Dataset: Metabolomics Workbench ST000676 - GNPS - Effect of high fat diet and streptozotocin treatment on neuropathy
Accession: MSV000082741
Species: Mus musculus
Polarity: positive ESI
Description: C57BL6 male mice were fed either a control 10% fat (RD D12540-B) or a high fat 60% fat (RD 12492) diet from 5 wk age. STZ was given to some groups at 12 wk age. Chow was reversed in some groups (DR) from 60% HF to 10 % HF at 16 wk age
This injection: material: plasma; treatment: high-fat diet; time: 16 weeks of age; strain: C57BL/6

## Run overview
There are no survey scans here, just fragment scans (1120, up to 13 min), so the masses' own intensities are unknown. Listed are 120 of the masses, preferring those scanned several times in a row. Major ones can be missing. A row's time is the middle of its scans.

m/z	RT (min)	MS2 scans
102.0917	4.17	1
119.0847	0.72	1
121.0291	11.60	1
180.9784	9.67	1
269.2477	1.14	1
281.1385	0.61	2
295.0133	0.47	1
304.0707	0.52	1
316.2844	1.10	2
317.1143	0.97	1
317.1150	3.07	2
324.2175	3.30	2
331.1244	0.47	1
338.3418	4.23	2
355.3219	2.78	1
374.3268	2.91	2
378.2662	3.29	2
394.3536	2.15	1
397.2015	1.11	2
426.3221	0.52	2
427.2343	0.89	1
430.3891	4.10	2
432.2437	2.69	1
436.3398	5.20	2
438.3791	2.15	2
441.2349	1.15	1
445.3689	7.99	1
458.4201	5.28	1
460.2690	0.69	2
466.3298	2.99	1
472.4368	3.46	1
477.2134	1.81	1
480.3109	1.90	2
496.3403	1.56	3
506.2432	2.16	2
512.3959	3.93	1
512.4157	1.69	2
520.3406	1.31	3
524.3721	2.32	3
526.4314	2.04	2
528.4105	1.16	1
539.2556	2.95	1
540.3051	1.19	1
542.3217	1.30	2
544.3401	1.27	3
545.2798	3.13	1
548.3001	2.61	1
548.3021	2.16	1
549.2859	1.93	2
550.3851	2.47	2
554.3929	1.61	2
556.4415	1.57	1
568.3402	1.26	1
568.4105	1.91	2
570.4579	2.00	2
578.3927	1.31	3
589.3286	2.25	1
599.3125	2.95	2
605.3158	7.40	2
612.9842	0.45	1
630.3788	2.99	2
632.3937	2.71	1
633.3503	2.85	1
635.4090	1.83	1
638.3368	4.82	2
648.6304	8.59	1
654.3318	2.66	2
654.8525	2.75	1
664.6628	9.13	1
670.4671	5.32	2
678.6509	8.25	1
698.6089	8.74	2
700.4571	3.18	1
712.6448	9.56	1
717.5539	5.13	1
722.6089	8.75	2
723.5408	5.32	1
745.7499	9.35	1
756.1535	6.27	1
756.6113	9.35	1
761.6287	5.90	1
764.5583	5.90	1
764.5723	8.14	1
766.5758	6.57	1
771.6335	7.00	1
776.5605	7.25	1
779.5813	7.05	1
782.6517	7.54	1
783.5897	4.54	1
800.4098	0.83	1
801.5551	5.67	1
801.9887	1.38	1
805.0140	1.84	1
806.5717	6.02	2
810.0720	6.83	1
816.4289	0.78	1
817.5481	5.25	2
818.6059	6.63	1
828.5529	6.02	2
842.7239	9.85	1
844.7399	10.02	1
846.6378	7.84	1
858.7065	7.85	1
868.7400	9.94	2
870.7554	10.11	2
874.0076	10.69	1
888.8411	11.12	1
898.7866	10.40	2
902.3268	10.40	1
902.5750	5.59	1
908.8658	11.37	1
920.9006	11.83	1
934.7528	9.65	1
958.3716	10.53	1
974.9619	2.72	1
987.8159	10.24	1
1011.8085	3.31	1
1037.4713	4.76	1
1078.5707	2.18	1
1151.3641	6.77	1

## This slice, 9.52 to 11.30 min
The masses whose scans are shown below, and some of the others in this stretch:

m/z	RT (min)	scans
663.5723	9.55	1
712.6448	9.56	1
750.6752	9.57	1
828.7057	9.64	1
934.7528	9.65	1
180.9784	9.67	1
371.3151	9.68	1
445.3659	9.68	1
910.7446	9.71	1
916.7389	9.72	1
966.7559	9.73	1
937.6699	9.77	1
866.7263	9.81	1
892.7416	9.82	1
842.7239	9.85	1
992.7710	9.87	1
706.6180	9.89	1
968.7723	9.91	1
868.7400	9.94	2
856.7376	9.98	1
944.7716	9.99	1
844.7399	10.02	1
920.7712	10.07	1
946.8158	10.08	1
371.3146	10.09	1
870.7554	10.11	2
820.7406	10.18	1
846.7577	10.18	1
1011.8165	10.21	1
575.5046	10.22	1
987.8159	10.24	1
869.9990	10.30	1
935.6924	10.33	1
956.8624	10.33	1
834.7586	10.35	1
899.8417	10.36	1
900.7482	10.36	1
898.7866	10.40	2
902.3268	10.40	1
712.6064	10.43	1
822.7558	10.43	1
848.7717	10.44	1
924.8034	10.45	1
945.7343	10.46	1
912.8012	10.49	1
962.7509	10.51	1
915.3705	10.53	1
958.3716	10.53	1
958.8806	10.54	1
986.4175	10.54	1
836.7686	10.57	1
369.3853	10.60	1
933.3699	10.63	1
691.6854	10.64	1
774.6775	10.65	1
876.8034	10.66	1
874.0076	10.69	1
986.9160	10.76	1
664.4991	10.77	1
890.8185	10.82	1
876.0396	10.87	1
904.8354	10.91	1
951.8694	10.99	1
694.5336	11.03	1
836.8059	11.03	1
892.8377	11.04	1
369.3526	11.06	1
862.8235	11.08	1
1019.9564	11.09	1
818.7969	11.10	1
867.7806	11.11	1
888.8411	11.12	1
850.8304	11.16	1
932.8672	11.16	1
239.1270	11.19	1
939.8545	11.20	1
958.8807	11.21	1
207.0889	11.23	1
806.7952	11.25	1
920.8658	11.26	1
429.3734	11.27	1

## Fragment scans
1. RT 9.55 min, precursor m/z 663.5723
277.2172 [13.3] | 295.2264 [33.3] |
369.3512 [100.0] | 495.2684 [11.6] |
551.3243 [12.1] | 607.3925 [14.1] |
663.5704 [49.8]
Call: Likely formula C45H74O3 ([M+H]+, ion C45H75O3+). Confidence 0.98. Class: Steroids and steroid derivatives.
Peak formulas, by exact mass: 277.2172 C18H29O2+; 295.2264 C18H31O3+; 369.3512 C27H45+; 663.5704 precursor
Candidates for C45H74O3 [M+H]+, with the chance of each: CCCCCc1oc(CCCCCCC(=O)OC2CCC3(C)C(=CCC4C3CCC3(C)C(C(C)CCCC(C)C)CCC43)C2)c(C)c1C (14%); not listed (86%)

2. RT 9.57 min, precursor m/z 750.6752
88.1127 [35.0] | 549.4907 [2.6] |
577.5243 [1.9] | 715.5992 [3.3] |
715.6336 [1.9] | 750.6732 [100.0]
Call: Fragments with one fitting formula: 88.1127 C5H14N+. Formula candidates: C50H88NO3+ 0.48. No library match.

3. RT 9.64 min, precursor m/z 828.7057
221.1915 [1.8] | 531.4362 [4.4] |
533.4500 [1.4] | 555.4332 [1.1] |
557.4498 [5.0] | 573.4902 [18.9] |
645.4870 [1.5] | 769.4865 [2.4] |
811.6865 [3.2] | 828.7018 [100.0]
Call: Best ion formula, uncertain: C52H94NO6+.
Peak formulas, by exact mass: 221.1915 C15H25O+; 573.4902 C37H65O4+; 811.6865 C52H91O6+ (NH3 lost); 828.7018 precursor

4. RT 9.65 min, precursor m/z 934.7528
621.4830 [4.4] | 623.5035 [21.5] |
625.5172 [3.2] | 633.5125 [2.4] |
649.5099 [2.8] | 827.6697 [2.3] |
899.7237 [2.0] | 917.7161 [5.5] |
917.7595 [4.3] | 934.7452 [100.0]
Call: Best ion formula, uncertain: C59H100NO7+.
Peak formulas, by exact mass: 623.5035 C41H67O4+; 625.5172 C41H69O4+; 649.5099 C42H67NO4+•; 934.7452 precursor

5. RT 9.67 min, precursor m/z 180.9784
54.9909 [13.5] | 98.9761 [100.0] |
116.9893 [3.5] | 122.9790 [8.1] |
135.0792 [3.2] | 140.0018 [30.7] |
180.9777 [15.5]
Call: Reads as inorganic or metal-containing ion. Confidence 0.80.

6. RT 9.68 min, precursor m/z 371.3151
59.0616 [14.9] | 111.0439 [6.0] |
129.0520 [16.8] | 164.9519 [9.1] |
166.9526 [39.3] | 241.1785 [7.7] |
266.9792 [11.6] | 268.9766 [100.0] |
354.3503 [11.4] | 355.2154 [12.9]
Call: Best ion formula, uncertain: C22H43O4+. The call may need more than this one scan. Much of the strong signal is not assigned to this ion.

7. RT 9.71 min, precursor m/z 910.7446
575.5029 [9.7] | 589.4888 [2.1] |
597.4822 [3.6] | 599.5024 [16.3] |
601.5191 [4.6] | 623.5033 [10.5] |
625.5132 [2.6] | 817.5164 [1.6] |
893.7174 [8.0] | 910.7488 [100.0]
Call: Likely formula C57H96O7 ([M+NH4]+, ion C57H100NO7+). Confidence 0.91. Class: Glycerolipids.
Peak formulas, by exact mass: 575.5029 C37H67O4+; 599.5024 C39H67O4+; 601.5191 C39H69O4+; 623.5033 C41H67O4+; 893.7174 C57H97O7+ (NH3 lost); 910.7488 precursor

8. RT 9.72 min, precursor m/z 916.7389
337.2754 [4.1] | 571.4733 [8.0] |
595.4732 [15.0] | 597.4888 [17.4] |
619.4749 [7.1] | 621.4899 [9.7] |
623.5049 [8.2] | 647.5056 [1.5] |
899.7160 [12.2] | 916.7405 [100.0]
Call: triacylglycerol; TG 56:10; C59H94O6; [M+NH4]+.
Peak formulas, by exact mass: 337.2754 C21H37O3+; 571.4733 C37H63O4+; 595.4732 C39H63O4+; 597.4888 C39H65O4+; 619.4749 C41H63O4+; 621.4899 C41H65O4+; 623.5049 C41H67O4+; 647.5056 C43H67O4+; 899.7160 C59H95O6+ (NH3 lost); 916.7405 precursor

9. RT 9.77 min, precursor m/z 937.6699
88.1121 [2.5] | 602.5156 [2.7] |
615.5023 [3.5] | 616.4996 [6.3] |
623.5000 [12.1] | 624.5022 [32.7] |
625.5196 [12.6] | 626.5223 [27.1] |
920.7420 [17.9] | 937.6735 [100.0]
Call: Comes out with scan 8, and the two masses fit one molecule, C59H94O6, as [M+NH4]+ there and [M+K]+ here. That would make the ion C59H94KO6+.
Peak formulas, by exact mass: 615.5023 C39H67O5+; 616.4996 C41H69KO+•; 624.5022 C43H69K+•; 626.5223 C43H71K+•; 937.6735 precursor

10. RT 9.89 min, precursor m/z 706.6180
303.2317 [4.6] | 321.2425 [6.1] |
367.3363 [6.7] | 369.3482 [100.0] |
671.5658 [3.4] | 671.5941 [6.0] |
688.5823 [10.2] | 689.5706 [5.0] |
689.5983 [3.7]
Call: Composition C47H80NO3+; not identified further. A better scan would help confirm this.

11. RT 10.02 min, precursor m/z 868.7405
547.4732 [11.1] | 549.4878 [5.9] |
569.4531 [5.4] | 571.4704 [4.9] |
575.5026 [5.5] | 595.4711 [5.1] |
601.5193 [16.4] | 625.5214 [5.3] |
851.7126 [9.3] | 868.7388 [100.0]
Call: Lipid: TG 52:6 (C55H94O6, [M+NH4]+).
Peak formulas, by exact mass: 547.4732 C35H63O4+; 549.4878 C35H65O4+; 569.4531 C37H61O4+; 571.4704 C37H63O4+; 575.5026 C37H67O4+; 595.4711 C39H63O4+; 601.5193 C39H69O4+; 625.5214 C41H69O4+; 851.7126 C55H95O6+ (NH3 lost); 868.7388 precursor

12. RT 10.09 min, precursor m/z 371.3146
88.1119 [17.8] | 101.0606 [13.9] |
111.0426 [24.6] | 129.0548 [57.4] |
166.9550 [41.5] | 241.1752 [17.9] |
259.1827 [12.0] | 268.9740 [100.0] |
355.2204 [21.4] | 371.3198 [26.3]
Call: Composition C22H43O4+; not identified further. A better scan would help confirm this.

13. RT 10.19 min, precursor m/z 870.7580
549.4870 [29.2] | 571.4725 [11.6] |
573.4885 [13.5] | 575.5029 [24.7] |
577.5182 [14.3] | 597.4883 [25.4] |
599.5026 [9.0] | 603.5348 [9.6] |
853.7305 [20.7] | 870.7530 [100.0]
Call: Lipid: TG 52:5 (C55H96O6, [M+NH4]+). Only the total of carbons and double bonds is known.
Peak formulas, by exact mass: 549.4870 C35H65O4+; 571.4725 C37H63O4+; 573.4885 C37H65O4+; 575.5029 C37H67O4+; 577.5182 C37H69O4+; 597.4883 C39H65O4+; 599.5026 C39H67O4+; 603.5348 C39H71O4+; 853.7305 C55H97O6+ (NH3 lost); 870.7530 precursor

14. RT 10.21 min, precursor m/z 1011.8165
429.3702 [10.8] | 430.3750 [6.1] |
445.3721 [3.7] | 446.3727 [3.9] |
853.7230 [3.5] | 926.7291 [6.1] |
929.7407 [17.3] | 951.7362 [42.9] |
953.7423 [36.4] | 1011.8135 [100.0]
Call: Best ion formula, uncertain: C65H107N2O6+. This ion alone may not settle the call. Confidence 0.67.
Peak formulas, by exact mass: 926.7291 C60H96NO6+ (C5H11N lost); 929.7407 C64H97O4+; 951.7362 C62H97NO6+•; 953.7423 C62H99NO6+•; 1011.8135 precursor

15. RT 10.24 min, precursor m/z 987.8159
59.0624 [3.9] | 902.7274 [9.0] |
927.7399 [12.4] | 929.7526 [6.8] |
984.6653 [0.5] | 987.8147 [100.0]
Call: A weak lead: PS O-50:2, C56H108NO9P, [M+NH4]+. A better scan would help confirm this. Confidence 0.63.
Peak formulas, by exact mass: 927.7399 C54H104O9P+ (C2H8N2 lost); 929.7526 C54H106O9P+ (C2H6N2 lost); 987.8147 precursor

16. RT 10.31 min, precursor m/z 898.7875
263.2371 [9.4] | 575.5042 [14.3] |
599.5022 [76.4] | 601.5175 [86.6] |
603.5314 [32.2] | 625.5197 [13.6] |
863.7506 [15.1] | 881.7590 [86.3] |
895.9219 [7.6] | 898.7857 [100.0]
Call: [M+NH4]+ of TG 54:5, C57H100O6 (rule-based lipid annotation).
Peak formulas, by exact mass: 263.2371 C18H31O+; 575.5042 C37H67O4+; 599.5022 C39H67O4+; 601.5175 C39H69O4+; 603.5314 C39H71O4+; 625.5197 C41H69O4+; 863.7506 C57H99O5+ (H2O + NH3 lost); 881.7590 C57H101O6+ (NH3 lost); 898.7857 precursor

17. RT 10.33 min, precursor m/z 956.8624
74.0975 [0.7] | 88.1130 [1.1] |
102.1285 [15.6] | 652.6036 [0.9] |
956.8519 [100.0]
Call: Best ion formula, uncertain: C61H114NO6+. Confidence 0.88.
Peak formulas, by exact mass: 652.6036 C44H78NO2+

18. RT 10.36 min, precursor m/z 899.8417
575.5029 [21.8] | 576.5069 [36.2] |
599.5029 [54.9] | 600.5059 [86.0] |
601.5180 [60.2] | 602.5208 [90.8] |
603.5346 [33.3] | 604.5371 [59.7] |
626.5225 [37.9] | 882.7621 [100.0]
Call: Best ion formula, uncertain: C59H111O5+. This ion alone may not settle the call.

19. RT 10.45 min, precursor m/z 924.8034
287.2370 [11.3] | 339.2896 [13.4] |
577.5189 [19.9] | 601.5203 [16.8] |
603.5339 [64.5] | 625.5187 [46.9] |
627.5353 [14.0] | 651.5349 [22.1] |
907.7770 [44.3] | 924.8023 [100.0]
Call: [M+NH4]+ of TG 56:6, C59H102O6 (rule-based lipid annotation). Sum composition; the individual chains are not resolved.
Peak formulas, by exact mass: 287.2370 C20H31O+; 339.2896 C21H39O3+; 577.5189 C37H69O4+; 601.5203 C39H69O4+; 603.5339 C39H71O4+; 625.5187 C41H69O4+; 627.5353 C41H71O4+; 651.5349 C43H71O4+; 907.7770 C59H103O6+ (NH3 lost); 924.8023 precursor

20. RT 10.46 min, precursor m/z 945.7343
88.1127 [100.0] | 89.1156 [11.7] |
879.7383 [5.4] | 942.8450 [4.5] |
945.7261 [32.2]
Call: Appears at about the same time as scan 19, and together they fit one molecule, C59H102O6, as [M+NH4]+ there and [M+K]+ here. So this ion is probably C59H102KO6+.

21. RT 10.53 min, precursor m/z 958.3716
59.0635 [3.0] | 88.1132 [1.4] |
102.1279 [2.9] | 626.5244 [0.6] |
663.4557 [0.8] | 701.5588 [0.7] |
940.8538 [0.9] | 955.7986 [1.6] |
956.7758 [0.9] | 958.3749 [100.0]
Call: Fragments with one fitting formula: 102.1279 C6H16N+, 88.1132 C5H14N+. No formula scored well. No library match.

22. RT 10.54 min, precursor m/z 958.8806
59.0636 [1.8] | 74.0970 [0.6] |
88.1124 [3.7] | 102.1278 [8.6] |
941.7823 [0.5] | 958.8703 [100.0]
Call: Best ion formula, uncertain: C61H116NO6+. Confidence 0.59.

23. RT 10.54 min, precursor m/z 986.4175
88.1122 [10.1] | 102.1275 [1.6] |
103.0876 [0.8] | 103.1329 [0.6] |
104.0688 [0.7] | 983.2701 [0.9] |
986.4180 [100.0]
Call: Fragments with one fitting formula: 103.0876 C4H11N2O+, 102.1275 C6H16N+, 88.1122 C5H14N+. No formula scored well. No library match.

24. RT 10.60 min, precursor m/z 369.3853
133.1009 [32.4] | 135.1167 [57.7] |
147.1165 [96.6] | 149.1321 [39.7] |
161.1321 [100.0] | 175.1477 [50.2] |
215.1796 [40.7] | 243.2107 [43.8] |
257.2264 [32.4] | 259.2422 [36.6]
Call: Fragments with one fitting formula: 161.1321 C12H17+, 149.1321 C11H17+, 147.1165 C11H15+, 135.1167 C10H15+, 133.1009 C10H13+. Formula candidates: C23H49N2O+ 0.18. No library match.

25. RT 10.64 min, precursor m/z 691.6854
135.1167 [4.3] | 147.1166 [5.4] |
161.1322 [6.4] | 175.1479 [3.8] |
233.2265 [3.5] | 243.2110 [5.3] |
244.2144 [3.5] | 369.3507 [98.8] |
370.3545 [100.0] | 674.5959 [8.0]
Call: Fragments with one fitting formula: 161.1322 C12H17+, 147.1166 C11H15+. No formula scored well. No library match.

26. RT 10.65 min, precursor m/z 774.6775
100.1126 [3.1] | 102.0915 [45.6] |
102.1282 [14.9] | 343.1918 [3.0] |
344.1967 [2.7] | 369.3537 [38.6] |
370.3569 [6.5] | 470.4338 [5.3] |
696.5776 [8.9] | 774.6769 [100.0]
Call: Fragments with one fitting formula: 102.1282 C6H16N+, 100.1126 C6H14N+. No formula scored well. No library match.

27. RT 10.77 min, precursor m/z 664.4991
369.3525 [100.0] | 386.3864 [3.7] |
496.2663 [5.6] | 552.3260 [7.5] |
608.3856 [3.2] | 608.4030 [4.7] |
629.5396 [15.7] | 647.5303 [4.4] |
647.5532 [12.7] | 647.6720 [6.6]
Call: Best ion formula, uncertain: C39H70NO5S+. A better scan would help confirm this. Confidence 0.75.

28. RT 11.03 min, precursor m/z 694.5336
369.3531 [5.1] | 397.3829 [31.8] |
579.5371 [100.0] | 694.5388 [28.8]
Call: Best ion formula, uncertain: C37H77NO8P+. A better scan would help confirm this.

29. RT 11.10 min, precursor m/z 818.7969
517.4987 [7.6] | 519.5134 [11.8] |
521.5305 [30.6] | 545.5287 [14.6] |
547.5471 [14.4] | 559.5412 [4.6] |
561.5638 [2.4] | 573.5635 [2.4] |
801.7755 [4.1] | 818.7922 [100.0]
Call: Best ion formula, uncertain: C53H104NO4+. This ion alone may not settle the call. Confidence 0.64.
Peak formulas, by exact mass: 517.4987 C35H65O2+; 519.5134 C35H67O2+; 521.5305 C35H69O2+; 545.5287 C37H69O2+; 547.5471 C37H71O2+; 559.5412 C38H71O2+; 561.5638 C38H73O2+; 573.5635 C39H73O2+; 818.7922 precursor

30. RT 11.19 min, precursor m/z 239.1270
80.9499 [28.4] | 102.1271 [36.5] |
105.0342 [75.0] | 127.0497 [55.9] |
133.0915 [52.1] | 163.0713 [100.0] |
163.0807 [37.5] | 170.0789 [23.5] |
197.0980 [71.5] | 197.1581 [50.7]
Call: Fragments with one fitting formula: 102.1271 C6H16N+. No formula scored well. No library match.

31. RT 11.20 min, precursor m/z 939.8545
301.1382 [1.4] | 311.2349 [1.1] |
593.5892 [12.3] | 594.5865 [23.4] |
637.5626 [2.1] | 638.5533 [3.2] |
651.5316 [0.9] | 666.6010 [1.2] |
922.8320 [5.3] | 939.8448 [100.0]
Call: Best ion formula, uncertain: C61H112NO5+. What was isolated is the M+1 isotope of that ion.

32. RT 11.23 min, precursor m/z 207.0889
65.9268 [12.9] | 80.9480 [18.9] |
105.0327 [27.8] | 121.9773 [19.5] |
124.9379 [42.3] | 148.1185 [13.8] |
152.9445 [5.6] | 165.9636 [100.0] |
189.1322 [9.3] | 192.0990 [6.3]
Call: Likely calcium adduct ion: CaC8H18NONa+. Confidence 0.67.

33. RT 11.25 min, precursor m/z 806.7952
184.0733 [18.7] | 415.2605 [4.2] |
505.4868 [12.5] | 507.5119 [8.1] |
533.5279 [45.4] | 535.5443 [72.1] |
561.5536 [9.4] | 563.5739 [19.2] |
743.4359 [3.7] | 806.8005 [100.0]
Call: Best ion formula, uncertain: C52H104NO4+. Confidence 0.62.
Peak formulas, by exact mass: 507.5119 C34H67O2+; 533.5279 C36H69O2+; 535.5443 C36H71O2+; 563.5739 C38H75O2+; 806.8005 precursor

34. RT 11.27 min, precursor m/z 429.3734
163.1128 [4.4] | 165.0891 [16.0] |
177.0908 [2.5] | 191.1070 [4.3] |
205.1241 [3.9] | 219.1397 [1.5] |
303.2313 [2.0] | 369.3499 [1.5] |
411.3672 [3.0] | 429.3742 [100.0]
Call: Composition C29H49O2+; not identified further. A better scan would help confirm this.

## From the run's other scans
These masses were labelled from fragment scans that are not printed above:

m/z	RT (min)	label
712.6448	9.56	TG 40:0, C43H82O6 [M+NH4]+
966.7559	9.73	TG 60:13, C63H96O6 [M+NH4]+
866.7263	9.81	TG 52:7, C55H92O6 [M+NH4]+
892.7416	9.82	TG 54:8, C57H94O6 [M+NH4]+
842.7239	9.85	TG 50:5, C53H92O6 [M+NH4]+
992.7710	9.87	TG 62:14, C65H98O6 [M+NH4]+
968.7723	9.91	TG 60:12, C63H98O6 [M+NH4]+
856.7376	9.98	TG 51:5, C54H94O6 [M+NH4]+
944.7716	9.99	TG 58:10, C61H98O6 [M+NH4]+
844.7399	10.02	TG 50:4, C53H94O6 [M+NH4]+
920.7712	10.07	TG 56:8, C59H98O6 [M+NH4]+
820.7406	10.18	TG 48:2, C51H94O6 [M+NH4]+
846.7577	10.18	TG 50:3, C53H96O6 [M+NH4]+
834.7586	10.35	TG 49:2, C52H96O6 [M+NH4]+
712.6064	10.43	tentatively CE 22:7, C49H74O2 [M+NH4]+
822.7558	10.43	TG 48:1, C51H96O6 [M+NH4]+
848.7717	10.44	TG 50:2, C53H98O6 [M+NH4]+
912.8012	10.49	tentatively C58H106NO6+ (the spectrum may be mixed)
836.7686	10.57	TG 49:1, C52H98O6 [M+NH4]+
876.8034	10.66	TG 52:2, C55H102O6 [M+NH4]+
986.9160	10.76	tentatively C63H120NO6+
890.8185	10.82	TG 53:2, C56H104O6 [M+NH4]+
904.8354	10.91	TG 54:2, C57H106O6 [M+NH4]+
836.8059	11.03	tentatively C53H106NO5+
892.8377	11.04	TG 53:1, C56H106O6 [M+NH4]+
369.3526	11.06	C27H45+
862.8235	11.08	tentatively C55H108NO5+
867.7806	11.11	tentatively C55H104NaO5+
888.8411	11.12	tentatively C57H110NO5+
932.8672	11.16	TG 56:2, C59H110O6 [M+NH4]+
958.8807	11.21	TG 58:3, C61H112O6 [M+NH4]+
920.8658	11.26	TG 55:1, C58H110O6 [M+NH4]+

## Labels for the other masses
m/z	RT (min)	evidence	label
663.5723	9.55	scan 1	probably C45H74O3 [M+H]+
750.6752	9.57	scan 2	not assigned
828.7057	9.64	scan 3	tentatively C52H94NO6+
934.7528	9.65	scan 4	tentatively C59H100NO7+
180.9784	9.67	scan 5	probably an inorganic or metal-containing ion
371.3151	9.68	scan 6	tentatively C22H43O4+ (the spectrum may be mixed)
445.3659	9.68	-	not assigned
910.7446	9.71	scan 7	probably C57H96O7 [M+NH4]+
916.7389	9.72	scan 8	TG 56:10, C59H94O6 [M+NH4]+
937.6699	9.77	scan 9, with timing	probably [M+K]+ of the molecule that gives 916.7389 (TG 56:10)
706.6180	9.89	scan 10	probably C47H80NO3+
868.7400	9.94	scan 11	TG 52:6, C55H94O6 [M+NH4]+
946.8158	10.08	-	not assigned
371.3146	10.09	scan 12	probably C22H43O4+
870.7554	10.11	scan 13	TG 52:5, C55H96O6 [M+NH4]+
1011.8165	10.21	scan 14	tentatively C65H107N2O6+
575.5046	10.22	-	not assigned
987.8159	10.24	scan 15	tentatively PS O-50:2, C56H108NO9P [M+NH4]+
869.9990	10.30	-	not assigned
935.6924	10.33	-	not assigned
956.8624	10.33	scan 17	tentatively C61H114NO6+
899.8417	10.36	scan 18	tentatively C59H111O5+
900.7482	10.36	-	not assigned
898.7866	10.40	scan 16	TG 54:5, C57H100O6 [M+NH4]+
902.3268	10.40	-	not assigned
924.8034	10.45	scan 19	TG 56:6, C59H102O6 [M+NH4]+
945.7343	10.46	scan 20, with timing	probably [M+K]+ of the molecule that gives 924.8034 (TG 56:6)
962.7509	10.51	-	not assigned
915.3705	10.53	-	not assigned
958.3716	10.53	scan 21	not assigned
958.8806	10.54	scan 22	tentatively C61H116NO6+
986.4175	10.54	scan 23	not assigned
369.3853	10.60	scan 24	not assigned
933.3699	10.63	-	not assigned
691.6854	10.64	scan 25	not assigned
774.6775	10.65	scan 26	not assigned
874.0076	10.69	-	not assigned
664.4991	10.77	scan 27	tentatively C39H70NO5S+
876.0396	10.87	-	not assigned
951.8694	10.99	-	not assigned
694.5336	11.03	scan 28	tentatively C37H77NO8P+
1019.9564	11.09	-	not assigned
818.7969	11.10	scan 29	tentatively C53H104NO4+
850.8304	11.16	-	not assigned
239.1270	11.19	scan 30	not assigned
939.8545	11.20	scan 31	perhaps an isotope peak of C61H112NO5+
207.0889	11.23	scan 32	probably a calcium adduct ion
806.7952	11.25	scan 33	tentatively C52H104NO4+
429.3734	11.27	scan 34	probably C29H49O2+

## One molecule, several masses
- At 9.72 min, 2 masses probably come from one molecule, TG 56:10 (C59H94O6): 916.7389 [M+NH4]+ and 937.6699 [M+K]+.
- At 10.45 min, 2 masses probably come from one molecule, TG 56:6 (C59H102O6): 924.8034 [M+NH4]+ and 945.7343 [M+K]+.